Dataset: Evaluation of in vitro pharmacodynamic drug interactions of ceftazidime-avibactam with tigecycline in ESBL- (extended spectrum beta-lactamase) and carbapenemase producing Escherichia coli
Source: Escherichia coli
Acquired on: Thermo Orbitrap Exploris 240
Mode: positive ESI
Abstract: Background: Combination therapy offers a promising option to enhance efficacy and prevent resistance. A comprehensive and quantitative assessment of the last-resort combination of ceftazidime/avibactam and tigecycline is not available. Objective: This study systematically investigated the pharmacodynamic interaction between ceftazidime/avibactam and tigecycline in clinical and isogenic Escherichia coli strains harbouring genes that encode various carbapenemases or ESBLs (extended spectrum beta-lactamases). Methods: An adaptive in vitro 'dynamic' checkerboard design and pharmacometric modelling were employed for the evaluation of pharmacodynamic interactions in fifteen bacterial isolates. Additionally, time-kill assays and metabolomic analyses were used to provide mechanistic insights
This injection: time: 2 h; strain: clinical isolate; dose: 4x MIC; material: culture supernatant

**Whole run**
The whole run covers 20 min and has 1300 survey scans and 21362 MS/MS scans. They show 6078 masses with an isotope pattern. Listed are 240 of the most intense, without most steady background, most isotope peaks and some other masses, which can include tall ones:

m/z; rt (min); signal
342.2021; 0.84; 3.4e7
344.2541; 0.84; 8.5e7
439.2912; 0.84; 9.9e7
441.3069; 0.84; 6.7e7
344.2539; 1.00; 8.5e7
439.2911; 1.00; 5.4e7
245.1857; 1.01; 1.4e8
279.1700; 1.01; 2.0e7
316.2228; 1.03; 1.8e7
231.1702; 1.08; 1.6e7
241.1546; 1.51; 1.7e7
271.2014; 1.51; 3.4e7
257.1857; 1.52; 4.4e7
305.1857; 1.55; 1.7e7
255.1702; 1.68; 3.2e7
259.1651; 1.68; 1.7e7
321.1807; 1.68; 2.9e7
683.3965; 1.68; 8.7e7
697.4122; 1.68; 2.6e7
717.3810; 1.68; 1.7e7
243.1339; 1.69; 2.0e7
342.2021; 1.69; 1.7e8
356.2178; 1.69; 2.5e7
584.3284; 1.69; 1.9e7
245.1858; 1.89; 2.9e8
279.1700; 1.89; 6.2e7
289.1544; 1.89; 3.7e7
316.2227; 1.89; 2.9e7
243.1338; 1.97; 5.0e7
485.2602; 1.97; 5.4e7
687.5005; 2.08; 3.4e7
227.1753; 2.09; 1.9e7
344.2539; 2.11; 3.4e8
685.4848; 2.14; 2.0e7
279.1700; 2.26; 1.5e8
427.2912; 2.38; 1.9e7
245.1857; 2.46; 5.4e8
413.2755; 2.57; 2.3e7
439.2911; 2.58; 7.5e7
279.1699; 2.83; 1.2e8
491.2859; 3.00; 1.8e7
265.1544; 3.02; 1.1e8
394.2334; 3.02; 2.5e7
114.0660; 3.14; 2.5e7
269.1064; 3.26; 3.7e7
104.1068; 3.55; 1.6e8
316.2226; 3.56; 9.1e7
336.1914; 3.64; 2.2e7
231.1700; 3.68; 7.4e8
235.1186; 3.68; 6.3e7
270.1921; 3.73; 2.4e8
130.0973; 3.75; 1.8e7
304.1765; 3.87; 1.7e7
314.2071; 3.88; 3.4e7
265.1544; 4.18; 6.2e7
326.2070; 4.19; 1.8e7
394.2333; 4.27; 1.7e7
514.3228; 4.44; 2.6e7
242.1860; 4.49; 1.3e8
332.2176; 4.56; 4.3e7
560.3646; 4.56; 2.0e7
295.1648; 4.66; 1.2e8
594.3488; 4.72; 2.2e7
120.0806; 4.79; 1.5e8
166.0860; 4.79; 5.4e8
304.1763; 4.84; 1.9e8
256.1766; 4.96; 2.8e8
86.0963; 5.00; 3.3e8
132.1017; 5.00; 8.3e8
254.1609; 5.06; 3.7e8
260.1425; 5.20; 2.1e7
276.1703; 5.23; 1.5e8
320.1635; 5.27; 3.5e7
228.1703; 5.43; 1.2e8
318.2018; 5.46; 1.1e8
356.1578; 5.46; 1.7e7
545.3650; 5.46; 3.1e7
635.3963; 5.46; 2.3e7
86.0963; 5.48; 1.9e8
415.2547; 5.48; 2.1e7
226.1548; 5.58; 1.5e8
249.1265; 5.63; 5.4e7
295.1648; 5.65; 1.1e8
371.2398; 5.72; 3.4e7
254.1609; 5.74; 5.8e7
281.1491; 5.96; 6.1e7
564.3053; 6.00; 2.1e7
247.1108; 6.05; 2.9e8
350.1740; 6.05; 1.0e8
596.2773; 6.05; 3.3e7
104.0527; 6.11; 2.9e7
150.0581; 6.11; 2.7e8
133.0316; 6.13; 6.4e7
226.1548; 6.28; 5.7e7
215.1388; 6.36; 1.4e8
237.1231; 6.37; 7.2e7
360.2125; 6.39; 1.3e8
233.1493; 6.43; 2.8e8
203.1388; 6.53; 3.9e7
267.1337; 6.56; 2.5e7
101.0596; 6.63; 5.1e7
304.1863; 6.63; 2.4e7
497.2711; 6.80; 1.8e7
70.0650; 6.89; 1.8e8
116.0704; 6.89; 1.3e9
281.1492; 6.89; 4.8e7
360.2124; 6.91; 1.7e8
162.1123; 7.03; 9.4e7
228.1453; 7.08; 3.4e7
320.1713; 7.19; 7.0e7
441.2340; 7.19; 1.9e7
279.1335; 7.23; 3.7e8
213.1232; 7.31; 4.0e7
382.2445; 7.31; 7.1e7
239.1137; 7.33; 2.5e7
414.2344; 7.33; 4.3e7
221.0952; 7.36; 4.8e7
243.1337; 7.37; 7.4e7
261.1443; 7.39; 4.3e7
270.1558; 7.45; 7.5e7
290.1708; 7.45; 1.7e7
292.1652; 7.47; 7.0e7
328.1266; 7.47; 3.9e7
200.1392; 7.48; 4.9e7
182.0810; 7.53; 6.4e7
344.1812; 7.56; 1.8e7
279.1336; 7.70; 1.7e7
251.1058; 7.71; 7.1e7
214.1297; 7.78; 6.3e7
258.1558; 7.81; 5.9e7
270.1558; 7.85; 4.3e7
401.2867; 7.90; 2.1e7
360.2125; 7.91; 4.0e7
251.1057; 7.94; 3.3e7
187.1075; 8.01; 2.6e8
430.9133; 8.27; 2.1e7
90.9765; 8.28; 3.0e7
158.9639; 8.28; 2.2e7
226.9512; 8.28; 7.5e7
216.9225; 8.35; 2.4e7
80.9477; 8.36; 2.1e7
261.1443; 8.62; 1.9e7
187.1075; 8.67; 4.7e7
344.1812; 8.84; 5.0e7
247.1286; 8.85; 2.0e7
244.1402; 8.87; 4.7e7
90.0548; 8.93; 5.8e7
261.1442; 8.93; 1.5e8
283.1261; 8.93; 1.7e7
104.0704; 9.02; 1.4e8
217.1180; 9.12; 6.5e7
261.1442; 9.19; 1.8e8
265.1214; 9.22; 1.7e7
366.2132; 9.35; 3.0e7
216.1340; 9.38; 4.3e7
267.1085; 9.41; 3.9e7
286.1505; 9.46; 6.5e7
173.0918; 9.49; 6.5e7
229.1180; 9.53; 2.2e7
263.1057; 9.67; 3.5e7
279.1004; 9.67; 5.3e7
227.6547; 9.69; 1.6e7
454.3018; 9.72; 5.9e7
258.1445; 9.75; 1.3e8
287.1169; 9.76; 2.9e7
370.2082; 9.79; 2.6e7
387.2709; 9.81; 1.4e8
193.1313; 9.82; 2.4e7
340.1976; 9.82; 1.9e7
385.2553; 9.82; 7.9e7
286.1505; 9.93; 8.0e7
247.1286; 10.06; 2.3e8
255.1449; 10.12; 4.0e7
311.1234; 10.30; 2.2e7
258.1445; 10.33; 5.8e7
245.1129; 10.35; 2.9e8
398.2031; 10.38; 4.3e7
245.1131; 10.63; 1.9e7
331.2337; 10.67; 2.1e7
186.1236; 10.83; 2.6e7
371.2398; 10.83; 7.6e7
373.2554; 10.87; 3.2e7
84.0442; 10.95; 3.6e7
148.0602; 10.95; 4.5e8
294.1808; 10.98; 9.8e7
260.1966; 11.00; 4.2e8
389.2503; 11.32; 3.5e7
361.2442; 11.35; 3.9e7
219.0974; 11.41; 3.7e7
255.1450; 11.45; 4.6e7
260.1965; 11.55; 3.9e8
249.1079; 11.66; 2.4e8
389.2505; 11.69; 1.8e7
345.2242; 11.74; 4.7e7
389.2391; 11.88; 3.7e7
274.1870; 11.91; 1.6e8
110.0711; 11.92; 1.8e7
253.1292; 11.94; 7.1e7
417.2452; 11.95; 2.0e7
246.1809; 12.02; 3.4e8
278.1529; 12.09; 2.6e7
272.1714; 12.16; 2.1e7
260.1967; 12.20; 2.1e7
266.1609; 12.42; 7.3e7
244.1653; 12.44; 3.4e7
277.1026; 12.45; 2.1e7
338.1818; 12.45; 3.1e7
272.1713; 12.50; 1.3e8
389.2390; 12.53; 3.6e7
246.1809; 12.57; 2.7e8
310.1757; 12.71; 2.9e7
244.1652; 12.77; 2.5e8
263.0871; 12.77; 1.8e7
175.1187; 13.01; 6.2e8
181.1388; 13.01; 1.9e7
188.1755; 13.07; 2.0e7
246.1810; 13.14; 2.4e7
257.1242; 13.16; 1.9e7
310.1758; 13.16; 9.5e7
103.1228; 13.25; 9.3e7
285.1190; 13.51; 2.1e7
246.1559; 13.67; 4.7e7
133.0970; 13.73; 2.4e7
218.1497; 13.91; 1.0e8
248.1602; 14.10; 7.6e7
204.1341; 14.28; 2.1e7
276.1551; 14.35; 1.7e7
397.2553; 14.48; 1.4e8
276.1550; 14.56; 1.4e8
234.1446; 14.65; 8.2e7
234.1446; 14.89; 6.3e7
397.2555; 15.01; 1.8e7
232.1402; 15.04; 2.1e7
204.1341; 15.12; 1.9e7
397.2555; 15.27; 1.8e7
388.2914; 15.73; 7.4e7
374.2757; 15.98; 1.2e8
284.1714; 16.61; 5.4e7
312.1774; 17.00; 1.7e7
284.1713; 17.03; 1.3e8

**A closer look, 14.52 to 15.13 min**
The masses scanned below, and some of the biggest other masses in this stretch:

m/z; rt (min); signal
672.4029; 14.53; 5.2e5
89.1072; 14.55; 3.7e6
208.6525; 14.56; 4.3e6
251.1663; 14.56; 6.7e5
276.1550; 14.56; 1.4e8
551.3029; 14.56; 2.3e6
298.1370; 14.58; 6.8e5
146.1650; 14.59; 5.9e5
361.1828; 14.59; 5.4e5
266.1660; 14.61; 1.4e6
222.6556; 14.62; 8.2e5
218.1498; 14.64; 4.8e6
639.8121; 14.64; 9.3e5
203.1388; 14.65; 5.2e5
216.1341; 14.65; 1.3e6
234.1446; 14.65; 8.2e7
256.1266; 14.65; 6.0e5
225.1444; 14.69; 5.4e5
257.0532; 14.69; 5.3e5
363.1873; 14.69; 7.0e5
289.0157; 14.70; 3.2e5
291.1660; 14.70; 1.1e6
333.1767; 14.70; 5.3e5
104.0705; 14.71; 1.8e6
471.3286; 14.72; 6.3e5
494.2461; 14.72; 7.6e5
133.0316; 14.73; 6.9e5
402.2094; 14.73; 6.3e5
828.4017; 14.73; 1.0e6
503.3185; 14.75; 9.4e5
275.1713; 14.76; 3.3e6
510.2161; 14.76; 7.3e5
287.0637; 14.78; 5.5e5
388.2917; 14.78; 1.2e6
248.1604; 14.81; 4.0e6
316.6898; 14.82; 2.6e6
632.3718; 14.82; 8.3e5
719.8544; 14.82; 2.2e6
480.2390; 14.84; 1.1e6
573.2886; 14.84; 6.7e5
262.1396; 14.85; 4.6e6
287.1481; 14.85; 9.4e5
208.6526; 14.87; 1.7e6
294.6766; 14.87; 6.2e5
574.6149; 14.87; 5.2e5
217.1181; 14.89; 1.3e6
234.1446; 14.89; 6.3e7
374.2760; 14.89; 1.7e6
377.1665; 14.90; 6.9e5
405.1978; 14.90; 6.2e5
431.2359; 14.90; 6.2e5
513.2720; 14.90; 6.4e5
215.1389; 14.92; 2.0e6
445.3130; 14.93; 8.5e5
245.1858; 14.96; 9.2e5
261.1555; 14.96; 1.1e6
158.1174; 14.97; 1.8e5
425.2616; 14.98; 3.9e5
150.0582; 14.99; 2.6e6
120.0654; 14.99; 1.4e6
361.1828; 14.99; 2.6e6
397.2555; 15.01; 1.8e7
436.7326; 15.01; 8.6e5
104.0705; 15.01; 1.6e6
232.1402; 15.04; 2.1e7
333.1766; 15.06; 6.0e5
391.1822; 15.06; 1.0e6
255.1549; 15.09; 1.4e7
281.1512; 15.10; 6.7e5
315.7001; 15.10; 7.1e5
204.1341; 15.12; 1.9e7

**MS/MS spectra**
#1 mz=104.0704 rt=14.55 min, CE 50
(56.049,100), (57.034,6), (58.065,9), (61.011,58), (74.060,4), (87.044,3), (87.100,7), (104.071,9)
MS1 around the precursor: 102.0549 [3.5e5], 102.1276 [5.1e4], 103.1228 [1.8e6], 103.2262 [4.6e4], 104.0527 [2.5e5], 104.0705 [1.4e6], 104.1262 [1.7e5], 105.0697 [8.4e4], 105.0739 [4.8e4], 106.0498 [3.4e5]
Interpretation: Ion C4H10NO2+, likely [M+H]+ of C4H9NO2; structure open. Confidence 0.86.
Peaks: 56.049: C3H6N+ (loss of CH4O2); 57.034: C3H5O+ (loss of CH5NO); 58.065: C3H8N+ (loss of CH2O2); 104.071: C4H10NO2+ precursor
Ranked candidates for C4H9NO2 [M+H]+: 0.11 (3-aminooxetan-3-yl)methanol, NC1(CO)COC1; 0.89 not listed

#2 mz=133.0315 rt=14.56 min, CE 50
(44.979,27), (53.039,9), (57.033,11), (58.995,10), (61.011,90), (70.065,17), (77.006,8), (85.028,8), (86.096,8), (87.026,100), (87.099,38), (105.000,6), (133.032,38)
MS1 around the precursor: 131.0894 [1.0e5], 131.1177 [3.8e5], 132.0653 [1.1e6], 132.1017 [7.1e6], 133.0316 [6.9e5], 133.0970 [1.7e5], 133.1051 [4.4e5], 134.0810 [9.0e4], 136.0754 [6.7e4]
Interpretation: Precursor loses CH2O2 to 87.026. Low-mass fragments fit 85.028 C4H5O2+, 57.033 C3H5O+, 53.039 C4H5+.

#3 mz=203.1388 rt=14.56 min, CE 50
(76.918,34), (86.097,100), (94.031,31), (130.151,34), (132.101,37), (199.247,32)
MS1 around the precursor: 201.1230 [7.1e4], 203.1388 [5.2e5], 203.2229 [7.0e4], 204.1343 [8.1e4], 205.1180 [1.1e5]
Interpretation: Ion C9H19N2O3+, likely [M+H]+ of C9H18N2O3; structure open. Confidence 0.76. Likely class: Carboxylic acids and derivatives.
Peaks: 86.097: C5H12N+ (loss of C4H7NO3); 132.101: C6H14NO2+ (loss of C3H5NO)
Ranked candidates for C9H18N2O3 [M+H]+: 0.27 Ala-Ile, CCC(C)C(NC(=O)C(C)N)C(=O)O; 0.73 not listed

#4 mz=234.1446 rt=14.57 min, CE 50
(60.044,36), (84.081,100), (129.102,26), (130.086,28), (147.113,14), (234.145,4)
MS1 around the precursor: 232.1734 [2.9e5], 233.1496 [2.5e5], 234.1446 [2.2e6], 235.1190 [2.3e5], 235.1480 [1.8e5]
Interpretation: Likely Seryl-lysine, NCCCCC(NC(=O)C(N)CO)C(=O)O or a close isomer (C9H19N3O4, [M+H]+). Confidence 0.78.
Peaks: 60.044: C2H6NO+ (loss of C7H14N2O3); 84.081: C5H10N+ (loss of C4H10N2O4); 129.102: C6H13N2O+ (loss of C3H7NO3); 130.086: C6H12NO2+ (loss of C3H8N2O2); 147.113: C6H15N2O2+ (loss of C3H5NO2); 234.145: C9H20N3O4+ precursor

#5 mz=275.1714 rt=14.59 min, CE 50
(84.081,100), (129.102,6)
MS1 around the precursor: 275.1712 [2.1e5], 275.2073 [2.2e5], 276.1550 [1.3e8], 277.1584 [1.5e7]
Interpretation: [M+H]+ of C11H22N4O4; a weak lead is Lys-Gln, NCCCCC(N)C(=O)NC(CCC(N)=O)C(=O)O or something close to it. Confidence 0.60. The spectrum may be mixed.
Peaks: 84.081: C5H10N+ (loss of C6H13N3O4); 129.102: C6H13N2O+ (loss of C5H10N2O3)

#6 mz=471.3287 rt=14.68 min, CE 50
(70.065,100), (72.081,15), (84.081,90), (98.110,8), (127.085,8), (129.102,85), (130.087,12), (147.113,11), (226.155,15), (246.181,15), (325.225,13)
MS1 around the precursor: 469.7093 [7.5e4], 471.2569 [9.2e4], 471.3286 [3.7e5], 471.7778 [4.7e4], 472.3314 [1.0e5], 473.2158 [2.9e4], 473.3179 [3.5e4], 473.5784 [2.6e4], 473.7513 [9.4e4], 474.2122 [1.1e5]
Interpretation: Ion C22H43N6O5+, likely [M+H]+ of C22H42N6O5; structure open. Confidence 1.00.
Peaks: 70.065: C4H8N+; 72.081: C4H10N+; 84.081: C5H10N+; 129.102: C6H13N2O+; 130.087: C6H12NO2+; 147.113: C6H15N2O2+; 226.155: C11H20N3O2+; 246.181: C11H24N3O3+; 325.225: C18H31NO4+•
Ranked candidates for C22H42N6O5 [M+H]+: 0.20 CC(C)C(NC(=O)C(CCCCN)NC(=O)C1CCCN1)C(=O)NC(CCCCN)C(=O)O (in silico); 0.80 not listed

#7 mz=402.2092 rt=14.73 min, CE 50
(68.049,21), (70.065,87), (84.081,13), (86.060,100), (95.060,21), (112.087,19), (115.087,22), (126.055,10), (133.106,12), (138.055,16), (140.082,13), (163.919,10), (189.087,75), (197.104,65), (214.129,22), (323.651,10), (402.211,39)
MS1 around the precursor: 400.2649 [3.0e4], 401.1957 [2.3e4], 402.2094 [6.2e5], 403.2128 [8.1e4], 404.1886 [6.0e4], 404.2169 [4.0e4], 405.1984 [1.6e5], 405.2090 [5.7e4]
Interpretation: Ion C15H28N7O6+, likely [M+H]+ of C15H27N7O6; structure open. Confidence 0.98.
Peaks: 68.049: C4H6N+; 70.065: C4H8N+; 84.081: C5H10N+; 86.060: C4H8NO+; 95.060: C5H7N2+; 112.087: C5H10N3+; 115.087: C5H11N2O+; 126.055: C6H8NO2+; 138.055: C7H8NO2+; 140.082: C6H10N3O+; 189.087: C7H13N2O4+; 197.104: C8H13N4O2+; 214.129: C8H16N5O2+ (loss of C7H12N2O4); 402.211: C15H28N7O6+ precursor
Ranked candidates for C15H27N7O6 [M+H]+: 0.17 N=C(N)NCCCC(NC(=O)CN)C(=O)N1CC(O)CC1C(=O)NCC(=O)O (in silico); 0.83 not listed

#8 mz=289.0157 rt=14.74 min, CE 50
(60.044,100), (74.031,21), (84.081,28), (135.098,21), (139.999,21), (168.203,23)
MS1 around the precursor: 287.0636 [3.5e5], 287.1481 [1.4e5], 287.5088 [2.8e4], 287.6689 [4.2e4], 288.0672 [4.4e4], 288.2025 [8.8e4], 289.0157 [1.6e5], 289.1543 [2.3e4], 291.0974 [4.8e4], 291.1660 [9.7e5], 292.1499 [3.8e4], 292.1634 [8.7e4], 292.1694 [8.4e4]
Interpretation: Low-mass fragments fit 84.081 C5H10N+, 60.044 C2H6NO+.

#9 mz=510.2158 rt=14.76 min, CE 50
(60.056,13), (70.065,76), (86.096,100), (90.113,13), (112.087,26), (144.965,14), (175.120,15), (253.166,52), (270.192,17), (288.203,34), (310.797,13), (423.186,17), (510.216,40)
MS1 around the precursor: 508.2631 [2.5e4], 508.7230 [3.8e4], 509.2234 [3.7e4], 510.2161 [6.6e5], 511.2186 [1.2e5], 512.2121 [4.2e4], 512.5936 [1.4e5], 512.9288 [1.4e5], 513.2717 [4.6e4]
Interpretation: Ion C18H36N7O6S2+, likely [M+H]+ of C18H35N7O6S2; structure open. Confidence 0.90.
Peaks: 70.065: C4H8N+; 86.096: C5H12N+; 112.087: C5H10N3+; 144.965: C4H3NOS2+•; 175.120: C6H15N4O2+; 253.166: C12H21N4O2+; 270.192: C12H24N5O2+; 288.203: C12H26N5O3+; 510.216: C18H36N7O6S2+ precursor
Ranked candidates for C18H35N7O6S2 [M+H]+: 0.14 CC(C)CC(N)C(=O)NC(CCCNC(=N)N)C(=O)NC(CSSCC(N)C(=O)O)C(=O)O (in silico); 0.07 CCC(C)C(N)C(=O)NC(CCCNC(=N)N)C(=O)NC(CSSCC(N)C(=O)O)C(=O)O (in silico); 0.79 not listed

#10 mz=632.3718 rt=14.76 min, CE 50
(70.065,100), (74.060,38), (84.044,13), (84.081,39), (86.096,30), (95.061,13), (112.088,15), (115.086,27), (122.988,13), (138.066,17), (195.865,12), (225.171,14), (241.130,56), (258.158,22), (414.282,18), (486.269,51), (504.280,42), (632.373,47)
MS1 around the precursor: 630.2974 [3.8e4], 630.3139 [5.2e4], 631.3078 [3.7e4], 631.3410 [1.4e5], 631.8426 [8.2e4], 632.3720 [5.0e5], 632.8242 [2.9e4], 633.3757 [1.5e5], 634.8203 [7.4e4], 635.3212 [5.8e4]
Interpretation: Ion C26H50N9O9+, likely [M+H]+ of C26H49N9O9; structure open. Confidence 0.97. Likely class: Carboxylic acids and derivatives.
Peaks: 70.065: C4H8N+; 74.060: C3H8NO+; 84.044: C4H6NO+; 84.081: C5H10N+; 86.096: C5H12N+; 95.061: C5H7N2+; 112.088: C5H10N3+; 115.086: C5H11N2O+; 138.066: C6H8N3O+; 225.171: C11H21N4O+; 241.130: C10H17N4O3+; 414.282: C18H36N7O4+; 632.373: C26H50N9O9+ precursor

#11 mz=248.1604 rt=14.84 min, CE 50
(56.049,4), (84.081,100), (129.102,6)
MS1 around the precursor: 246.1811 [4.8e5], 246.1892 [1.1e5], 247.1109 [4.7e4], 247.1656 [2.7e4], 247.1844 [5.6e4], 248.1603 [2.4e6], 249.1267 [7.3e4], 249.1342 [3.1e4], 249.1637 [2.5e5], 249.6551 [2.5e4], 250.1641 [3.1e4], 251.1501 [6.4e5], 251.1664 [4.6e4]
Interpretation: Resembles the [M+H]+ spectrum of Lysyl-serine (NCCCCC(N)C(=O)NC(CO)C(=O)O, m/z 234.1448); the precursor differs by +CH2. So [M+H]+ of C10H21N3O4. Suggests one more CH2 (methylated form or homolog).
Peaks: 56.049: C3H6N+ (loss of C7H16N2O4); 84.081: C5H10N+ (loss of C5H12N2O4); 129.102: C6H13N2O+ (loss of C4H9NO3)

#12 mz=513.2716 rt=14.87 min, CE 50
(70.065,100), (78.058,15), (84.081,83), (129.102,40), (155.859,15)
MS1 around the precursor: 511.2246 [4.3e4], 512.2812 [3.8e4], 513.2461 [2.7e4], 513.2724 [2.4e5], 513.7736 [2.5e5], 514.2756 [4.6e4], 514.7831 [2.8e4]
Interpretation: C33H35F2N2O+ fits the precursor's mass; [M+H]+ of C33H34F2N2O. Structure not assigned.
Peaks: 70.065: C4H8N+; 84.081: C5H10N+; 129.102: C6H13N2O+

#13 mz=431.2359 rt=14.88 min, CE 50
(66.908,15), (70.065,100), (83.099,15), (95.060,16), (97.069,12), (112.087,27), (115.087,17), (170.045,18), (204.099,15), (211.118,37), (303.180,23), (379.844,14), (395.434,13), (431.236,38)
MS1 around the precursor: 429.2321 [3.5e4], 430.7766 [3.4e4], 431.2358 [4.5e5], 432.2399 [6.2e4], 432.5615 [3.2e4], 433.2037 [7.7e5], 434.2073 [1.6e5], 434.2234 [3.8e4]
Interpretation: Ion C16H31N8O6+, likely [M+H]+ of C16H30N8O6; structure open. Confidence 0.94.
Peaks: 70.065: C4H8N+; 95.060: C5H7N2+; 112.087: C5H10N3+; 115.087: C5H11N2O+; 170.045: C7H8NO4+; 431.236: C16H31N8O6+ precursor

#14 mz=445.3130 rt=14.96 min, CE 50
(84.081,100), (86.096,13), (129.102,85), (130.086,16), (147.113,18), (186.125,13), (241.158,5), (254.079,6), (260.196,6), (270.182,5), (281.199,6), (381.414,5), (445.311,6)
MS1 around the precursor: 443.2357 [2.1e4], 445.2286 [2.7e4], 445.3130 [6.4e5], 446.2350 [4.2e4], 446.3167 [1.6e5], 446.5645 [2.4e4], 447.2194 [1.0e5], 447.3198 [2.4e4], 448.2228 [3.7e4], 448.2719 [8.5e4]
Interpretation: Ion C20H41N6O5+, likely [M+H]+ of C20H40N6O5; structure open. Confidence 0.99. Likely class: Polypeptides.
Peaks: 84.081: C5H10N+; 86.096: C5H12N+; 129.102: C6H13N2O+; 130.086: C6H12NO2+; 147.113: C6H15N2O2+; 260.196: C12H26N3O3+ (loss of C8H15N3O2); 270.182: C13H24N3O3+ (loss of C7H17N3O2); 445.311: C20H41N6O5+ precursor
Ranked candidates for C20H40N6O5 [M+H]+: 0.06 CC(C)CC(NC(=O)CNC(=O)C(N)CCCCN)C(=O)NC(CCCCN)C(=O)O (in silico); 0.05 CC(C)CC(NC(=O)C(CCCCN)NC(=O)CN)C(=O)NC(CCCCN)C(=O)O (in silico); 0.89 not listed

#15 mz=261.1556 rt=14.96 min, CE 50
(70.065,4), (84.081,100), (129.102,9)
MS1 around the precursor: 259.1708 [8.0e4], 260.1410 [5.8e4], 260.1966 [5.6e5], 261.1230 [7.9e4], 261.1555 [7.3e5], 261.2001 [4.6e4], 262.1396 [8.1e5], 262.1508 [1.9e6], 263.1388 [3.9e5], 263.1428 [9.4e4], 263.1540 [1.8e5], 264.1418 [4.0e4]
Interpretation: Ion C10H21N4O4+, likely [M+H]+ of C10H20N4O4; structure open. Confidence 0.99.
Peaks: 84.081: C5H10N+ (loss of C5H11N3O4); 129.102: C6H13N2O+ (loss of C4H8N2O3)

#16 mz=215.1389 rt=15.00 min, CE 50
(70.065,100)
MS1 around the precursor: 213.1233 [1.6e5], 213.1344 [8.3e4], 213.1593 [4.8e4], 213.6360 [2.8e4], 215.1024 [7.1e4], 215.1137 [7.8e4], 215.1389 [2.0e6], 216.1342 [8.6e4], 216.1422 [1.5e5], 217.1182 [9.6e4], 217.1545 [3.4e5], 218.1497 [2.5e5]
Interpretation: Likely H-Pro-Val-OH, CC(C)C(NC(=O)C1CCCN1)C(=O)O or a close isomer (C10H18N2O3, [M+H]+). Confidence 0.77.
Peaks: 70.065: C4H8N+ (loss of C6H11NO3)

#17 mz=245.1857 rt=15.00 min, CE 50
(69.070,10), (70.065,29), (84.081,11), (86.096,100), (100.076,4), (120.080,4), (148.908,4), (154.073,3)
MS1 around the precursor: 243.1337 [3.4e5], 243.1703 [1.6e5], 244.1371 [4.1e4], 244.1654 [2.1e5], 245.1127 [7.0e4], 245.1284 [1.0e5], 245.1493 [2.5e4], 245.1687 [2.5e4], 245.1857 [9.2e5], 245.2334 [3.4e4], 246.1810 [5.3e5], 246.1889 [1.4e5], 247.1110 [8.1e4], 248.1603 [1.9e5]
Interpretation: [M+H]+ of C12H24N2O3; a weak lead is H-Leu-Ile-OH, CCC(C)C(NC(=O)C(N)CC(C)C)C(=O)O or something close to it. Confidence 0.57.
Peaks: 69.070: C5H9+ (loss of C7H16N2O3); 70.065: C4H8N+ (loss of C8H17NO3); 84.081: C5H10N+ (loss of C7H15NO3); 86.096: C5H12N+ (loss of C7H13NO3); 100.076: C5H10NO+ (loss of C7H15NO2); 120.080: C8H10N+

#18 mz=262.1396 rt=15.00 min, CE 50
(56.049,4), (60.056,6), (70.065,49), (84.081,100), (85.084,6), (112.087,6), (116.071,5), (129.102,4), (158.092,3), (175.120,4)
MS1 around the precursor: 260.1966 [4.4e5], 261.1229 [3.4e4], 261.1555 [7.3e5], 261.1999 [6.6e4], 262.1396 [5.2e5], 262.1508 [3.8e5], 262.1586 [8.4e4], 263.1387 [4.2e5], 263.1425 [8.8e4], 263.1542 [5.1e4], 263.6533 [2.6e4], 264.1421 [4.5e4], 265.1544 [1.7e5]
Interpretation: [M+H]+ of C10H19N3O5; a weak lead is Alpha-Aspartyl-lysine, NCCCCC(NC(=O)C(N)CC(=O)O)C(=O)O or something close to it. Confidence 0.69. Likely class: Carboxylic acids and derivatives.
Peaks: 56.049: C3H6N+; 70.065: C4H8N+ (loss of C6H12N2O5); 84.081: C5H10N+ (loss of C5H10N2O5); 112.087: C5H10N3+ (loss of C5H10O5); 116.071: C5H10NO2+ (loss of C5H10N2O3)

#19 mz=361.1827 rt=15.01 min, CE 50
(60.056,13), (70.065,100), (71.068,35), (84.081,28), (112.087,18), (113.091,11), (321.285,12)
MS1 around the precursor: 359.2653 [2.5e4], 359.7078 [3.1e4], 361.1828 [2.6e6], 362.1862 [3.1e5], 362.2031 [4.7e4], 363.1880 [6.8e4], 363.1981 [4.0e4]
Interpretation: Ion C13H25N6O6+, likely [M+H]+ of C13H24N6O6; structure open. This scan alone may not settle the call. Confidence 0.92.
Peaks: 70.065: C4H8N+; 84.081: C5H10N+; 112.087: C5H10N3+

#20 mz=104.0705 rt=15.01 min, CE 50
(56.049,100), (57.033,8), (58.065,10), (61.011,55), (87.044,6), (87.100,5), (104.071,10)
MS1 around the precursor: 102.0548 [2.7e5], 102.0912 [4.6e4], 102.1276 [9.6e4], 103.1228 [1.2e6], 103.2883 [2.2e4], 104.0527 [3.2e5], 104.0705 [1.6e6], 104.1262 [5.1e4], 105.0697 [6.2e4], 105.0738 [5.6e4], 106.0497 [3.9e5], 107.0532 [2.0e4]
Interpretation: Ion C4H10NO2+, likely [M+H]+ of C4H9NO2; structure open. Confidence 0.86.
Peaks: 56.049: C3H6N+ (loss of CH4O2); 57.033: C3H5O+ (loss of CH5NO); 58.065: C3H8N+ (loss of CH2O2); 87.044: C4H7O2+ (loss of NH3); 104.071: C4H10NO2+ precursor
Ranked candidates for C4H9NO2 [M+H]+: 0.11 (3-aminooxetan-3-yl)methanol, NC1(CO)COC1; 0.89 not listed

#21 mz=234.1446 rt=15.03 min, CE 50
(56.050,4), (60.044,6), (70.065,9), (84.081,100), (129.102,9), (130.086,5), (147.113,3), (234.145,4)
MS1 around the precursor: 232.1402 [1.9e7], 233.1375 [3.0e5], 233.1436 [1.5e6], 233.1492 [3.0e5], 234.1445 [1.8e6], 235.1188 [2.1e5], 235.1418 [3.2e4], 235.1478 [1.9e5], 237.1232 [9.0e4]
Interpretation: Likely Seryl-lysine, NCCCCC(NC(=O)C(N)CO)C(=O)O or a close isomer (C9H19N3O4, [M+H]+). Confidence 0.76.
Peaks: 60.044: C2H6NO+ (loss of C7H14N2O3); 70.065: C4H8N+ (loss of C5H12N2O4); 84.081: C5H10N+ (loss of C4H10N2O4); 129.102: C6H13N2O+ (loss of C3H7NO3); 130.086: C6H12NO2+ (loss of C3H8N2O2); 234.145: C9H20N3O4+ precursor

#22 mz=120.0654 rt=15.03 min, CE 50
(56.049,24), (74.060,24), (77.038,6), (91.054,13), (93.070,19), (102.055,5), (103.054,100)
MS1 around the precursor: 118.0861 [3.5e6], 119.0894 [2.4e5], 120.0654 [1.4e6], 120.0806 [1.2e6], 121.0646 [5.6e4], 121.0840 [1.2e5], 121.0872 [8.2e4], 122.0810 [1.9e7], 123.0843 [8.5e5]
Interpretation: Composition C4H10NO3+; not identified further.

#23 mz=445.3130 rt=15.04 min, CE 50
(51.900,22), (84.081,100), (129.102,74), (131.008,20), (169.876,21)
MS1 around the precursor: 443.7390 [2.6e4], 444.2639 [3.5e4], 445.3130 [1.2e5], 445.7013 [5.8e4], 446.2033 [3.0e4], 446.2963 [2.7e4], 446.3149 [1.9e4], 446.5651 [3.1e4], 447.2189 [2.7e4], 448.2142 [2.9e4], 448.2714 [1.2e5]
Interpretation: Ion C20H41N6O5+, likely [M+H]+ of C20H40N6O5; structure open. Confidence 0.93. Likely class: Polypeptides. This scan alone may not settle the call.
Peaks: 84.081: C5H10N+; 129.102: C6H13N2O+

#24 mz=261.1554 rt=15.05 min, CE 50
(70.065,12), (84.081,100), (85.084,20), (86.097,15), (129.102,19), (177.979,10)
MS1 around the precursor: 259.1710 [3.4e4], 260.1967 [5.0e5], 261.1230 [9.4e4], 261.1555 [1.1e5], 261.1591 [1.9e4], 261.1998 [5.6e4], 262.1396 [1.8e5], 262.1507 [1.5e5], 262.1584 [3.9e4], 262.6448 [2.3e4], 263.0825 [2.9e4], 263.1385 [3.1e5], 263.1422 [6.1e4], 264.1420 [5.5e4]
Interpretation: Low-mass fragments fit 129.102 C6H13N2O+, 84.081 C5H10N+, 70.065 C4H8N+. The spectrum may be mixed.

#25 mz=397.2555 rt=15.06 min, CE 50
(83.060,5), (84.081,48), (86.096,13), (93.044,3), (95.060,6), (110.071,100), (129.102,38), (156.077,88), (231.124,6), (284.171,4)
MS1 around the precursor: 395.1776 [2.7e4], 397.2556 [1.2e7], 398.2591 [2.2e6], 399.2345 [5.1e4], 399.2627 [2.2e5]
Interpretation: [M+H]+ of C18H32N6O4; a weak lead is CC(C)CC(NC(=O)C(Cc1cnc[nH]1)NC(=O)C(N)CCCCN)C(=O)O or something close to it. Confidence 0.53.
Peaks: 83.060: C4H7N2+; 84.081: C5H10N+; 86.096: C5H12N+; 95.060: C5H7N2+; 110.071: C5H8N3+; 129.102: C6H13N2O+; 156.077: C6H10N3O2+; 284.171: C12H22N5O3+ (loss of C6H11NO)

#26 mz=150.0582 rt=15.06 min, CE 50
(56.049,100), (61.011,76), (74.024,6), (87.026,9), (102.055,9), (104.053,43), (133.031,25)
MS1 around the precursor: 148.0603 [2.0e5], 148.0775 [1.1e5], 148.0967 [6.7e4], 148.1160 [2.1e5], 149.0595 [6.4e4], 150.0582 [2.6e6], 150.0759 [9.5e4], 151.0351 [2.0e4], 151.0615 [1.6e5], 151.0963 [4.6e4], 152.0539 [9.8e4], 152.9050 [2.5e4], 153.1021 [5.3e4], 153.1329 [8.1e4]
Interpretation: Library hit: Methionine; C5H11NO2S; [M+H]+; CSCCC(N)C(=O)O.
Peaks: 56.049: C3H6N+ (loss of C2H6O2S); 61.011: C2H5S+ (loss of C3H7NO2); 74.024: C2H4NO2+ (loss of C3H8S); 87.026: C4H7S+ (loss of CH5NO2); 102.055: C4H8NO2+ (loss of CH4S); 104.053: C4H10NS+ (loss of CH2O2); 133.031: C5H9O2S+ (loss of NH3)

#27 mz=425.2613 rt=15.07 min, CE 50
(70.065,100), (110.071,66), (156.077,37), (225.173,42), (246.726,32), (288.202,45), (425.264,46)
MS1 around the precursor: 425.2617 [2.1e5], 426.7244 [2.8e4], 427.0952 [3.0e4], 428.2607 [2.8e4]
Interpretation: [M+H]+ of C18H32N8O4; a weak lead is CCC(C)C(NC(=O)C(N)CCCN=C(N)N)C(=O)NC(Cc1cnc[nH]1)C(=O)O or something close to it. Confidence 0.52. Likely class: Polypeptides.
Peaks: 70.065: C4H8N+; 110.071: C5H8N3+; 156.077: C6H10N3O2+; 425.264: C18H33N8O4+ precursor

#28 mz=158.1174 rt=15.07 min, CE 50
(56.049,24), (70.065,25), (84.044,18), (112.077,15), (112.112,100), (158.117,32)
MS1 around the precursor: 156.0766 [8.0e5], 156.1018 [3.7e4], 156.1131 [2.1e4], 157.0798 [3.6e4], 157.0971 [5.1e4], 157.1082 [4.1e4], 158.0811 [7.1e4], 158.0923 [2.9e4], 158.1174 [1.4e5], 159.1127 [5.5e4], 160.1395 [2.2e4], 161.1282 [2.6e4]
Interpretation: Ion C8H16NO2+, likely [M+H]+ of C8H15NO2; structure open. Confidence 0.91. Likely class: Carboxylic acids and derivatives.
Peaks: 56.049: C3H6N+ (loss of C5H10O2); 70.065: C4H8N+ (loss of C4H8O2); 84.044: C4H6NO+ (loss of C4H10O); 112.077: C6H10NO+ (loss of C2H6O); 112.112: C7H14N+ (loss of CH2O2); 158.117: C8H16NO2+ precursor

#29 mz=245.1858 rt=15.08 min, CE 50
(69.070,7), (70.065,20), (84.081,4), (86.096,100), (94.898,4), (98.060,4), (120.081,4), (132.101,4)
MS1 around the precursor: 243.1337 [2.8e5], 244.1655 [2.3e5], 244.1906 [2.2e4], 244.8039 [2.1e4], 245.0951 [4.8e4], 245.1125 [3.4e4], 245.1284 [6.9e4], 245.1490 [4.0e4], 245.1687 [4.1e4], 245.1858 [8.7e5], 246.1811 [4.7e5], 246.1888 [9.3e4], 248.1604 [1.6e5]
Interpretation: [M+H]+ of C12H24N2O3; a weak lead is H-Leu-Ile-OH, CCC(C)C(NC(=O)C(N)CC(C)C)C(=O)O or something close to it. Confidence 0.56.
Peaks: 69.070: C5H9+ (loss of C7H16N2O3); 70.065: C4H8N+ (loss of C8H17NO3); 84.081: C5H10N+ (loss of C7H15NO3); 86.096: C5H12N+ (loss of C7H13NO3)

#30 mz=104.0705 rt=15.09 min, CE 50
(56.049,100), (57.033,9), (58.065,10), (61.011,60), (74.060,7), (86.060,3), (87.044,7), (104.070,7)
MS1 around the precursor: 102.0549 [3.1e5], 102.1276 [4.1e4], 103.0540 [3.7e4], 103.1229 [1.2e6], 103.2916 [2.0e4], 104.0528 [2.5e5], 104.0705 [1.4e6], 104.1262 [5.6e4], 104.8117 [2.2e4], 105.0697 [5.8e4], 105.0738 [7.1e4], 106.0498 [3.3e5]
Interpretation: Ion C4H10NO2+, likely [M+H]+ of C4H9NO2; structure open. Confidence 0.86.
Peaks: 56.049: C3H6N+ (loss of CH4O2); 57.033: C3H5O+ (loss of CH5NO); 58.065: C3H8N+ (loss of CH2O2); 74.060: C3H8NO+ (loss of CH2O); 87.044: C4H7O2+ (loss of NH3); 104.070: C4H10NO2+ precursor
Ranked candidates for C4H9NO2 [M+H]+: 0.11 (3-aminooxetan-3-yl)methanol, NC1(CO)COC1; 0.89 not listed

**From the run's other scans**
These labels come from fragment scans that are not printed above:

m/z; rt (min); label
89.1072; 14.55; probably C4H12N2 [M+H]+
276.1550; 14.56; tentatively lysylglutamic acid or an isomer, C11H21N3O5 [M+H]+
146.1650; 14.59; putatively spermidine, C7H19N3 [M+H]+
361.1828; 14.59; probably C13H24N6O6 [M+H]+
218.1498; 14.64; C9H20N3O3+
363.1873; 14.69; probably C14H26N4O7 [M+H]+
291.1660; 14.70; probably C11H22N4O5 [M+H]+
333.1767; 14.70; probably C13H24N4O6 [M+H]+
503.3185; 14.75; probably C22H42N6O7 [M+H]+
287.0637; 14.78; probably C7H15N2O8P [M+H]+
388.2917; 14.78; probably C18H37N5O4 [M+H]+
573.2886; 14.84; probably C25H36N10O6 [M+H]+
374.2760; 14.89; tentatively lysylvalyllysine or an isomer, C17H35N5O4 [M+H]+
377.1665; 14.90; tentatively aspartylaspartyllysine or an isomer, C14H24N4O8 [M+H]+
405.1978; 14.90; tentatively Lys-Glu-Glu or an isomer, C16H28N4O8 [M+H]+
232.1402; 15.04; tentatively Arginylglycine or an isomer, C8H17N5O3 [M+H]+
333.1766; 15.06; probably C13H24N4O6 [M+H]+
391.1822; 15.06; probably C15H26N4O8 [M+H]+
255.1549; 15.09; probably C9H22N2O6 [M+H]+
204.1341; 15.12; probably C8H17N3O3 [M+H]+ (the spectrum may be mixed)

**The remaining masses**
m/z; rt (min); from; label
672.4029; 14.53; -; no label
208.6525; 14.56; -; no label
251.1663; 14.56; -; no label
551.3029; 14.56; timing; probably [2M+H]+ of the molecule that gives 276.1550 (tentatively lysylglutamic acid or an isomer)
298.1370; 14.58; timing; probably [M+Na]+ of the molecule that gives 276.1550 (tentatively lysylglutamic acid or an isomer)
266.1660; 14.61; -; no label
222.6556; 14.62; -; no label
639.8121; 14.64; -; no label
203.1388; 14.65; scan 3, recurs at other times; probably C9H18N2O3 [M+H]+ (perhaps background, or a peak's tail)
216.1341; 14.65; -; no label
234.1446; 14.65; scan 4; likely Seryl-lysine or an isomer, C9H19N3O4 [M+H]+
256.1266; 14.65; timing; probably [M+Na]+ of the molecule that gives 234.1446 (likely Seryl-lysine or an isomer)
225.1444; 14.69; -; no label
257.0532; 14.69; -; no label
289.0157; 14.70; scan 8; no label
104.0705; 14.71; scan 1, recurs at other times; probably C4H9NO2 [M+H]+ (perhaps background, or a peak's tail)
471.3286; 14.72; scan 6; probably C22H42N6O5 [M+H]+
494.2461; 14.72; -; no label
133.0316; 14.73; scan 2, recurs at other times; no label (perhaps background, or a peak's tail)
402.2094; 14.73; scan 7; probably C15H27N7O6 [M+H]+
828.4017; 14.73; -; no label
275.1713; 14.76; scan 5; tentatively Lys-Gln or an isomer, C11H22N4O4 [M+H]+ (the spectrum may be mixed)
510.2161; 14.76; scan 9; probably C18H35N7O6S2 [M+H]+
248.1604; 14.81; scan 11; probably C10H21N3O4 [M+H]+
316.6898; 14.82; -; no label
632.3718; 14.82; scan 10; probably C26H49N9O9 [M+H]+
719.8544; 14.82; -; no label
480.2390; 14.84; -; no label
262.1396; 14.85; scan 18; tentatively Alpha-Aspartyl-lysine or an isomer, C10H19N3O5 [M+H]+
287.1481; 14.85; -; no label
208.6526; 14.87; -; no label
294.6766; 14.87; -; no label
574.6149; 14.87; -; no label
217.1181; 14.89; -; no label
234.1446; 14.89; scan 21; likely Seryl-lysine or an isomer, C9H19N3O4 [M+H]+
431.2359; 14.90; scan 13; probably C16H30N8O6 [M+H]+
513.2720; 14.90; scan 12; probably C33H34F2N2O [M+H]+
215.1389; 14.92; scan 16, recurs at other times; likely H-Pro-Val-OH or an isomer, C10H18N2O3 [M+H]+ (perhaps background, or a peak's tail)
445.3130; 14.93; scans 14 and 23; probably C20H40N6O5 [M+H]+
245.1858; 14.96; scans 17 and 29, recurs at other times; tentatively H-Leu-Ile-OH or an isomer, C12H24N2O3 [M+H]+ (perhaps background, or a peak's tail)
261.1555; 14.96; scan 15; probably C10H20N4O4 [M+H]+
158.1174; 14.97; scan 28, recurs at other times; probably C8H15NO2 [M+H]+ (perhaps background, or a peak's tail)
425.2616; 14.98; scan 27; tentatively CCC(C)C(NC(=O)C(N)CCCN=C(N)N)C(=O)NC(Cc1cnc[nH]1)C(=O)O or an isomer, C18H32N8O4 [M+H]+
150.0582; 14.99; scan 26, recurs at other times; putatively Methionine, C5H11NO2S [M+H]+ (perhaps background, or a peak's tail)
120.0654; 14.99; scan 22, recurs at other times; probably C4H10NO3+ (perhaps background, or a peak's tail)
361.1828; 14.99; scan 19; probably C13H24N6O6 [M+H]+
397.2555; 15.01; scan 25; tentatively CC(C)CC(NC(=O)C(Cc1cnc[nH]1)NC(=O)C(N)CCCCN)C(=O)O or an isomer, C18H32N6O4 [M+H]+
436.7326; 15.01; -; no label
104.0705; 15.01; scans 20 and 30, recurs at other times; probably C4H9NO2 [M+H]+ (perhaps background, or a peak's tail)
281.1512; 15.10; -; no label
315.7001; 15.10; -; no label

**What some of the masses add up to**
- At 14.56 min, 3 masses probably come from one molecule, tentatively lysylglutamic acid or an isomer (C11H21N3O5): 276.1550 [M+H]+, 298.1370 [M+Na]+ and 551.3029 [2M+H]+.
- At 14.65 min, 2 masses probably come from one molecule, likely Seryl-lysine or an isomer (C9H19N3O4): 234.1446 [M+H]+ and 256.1266 [M+Na]+.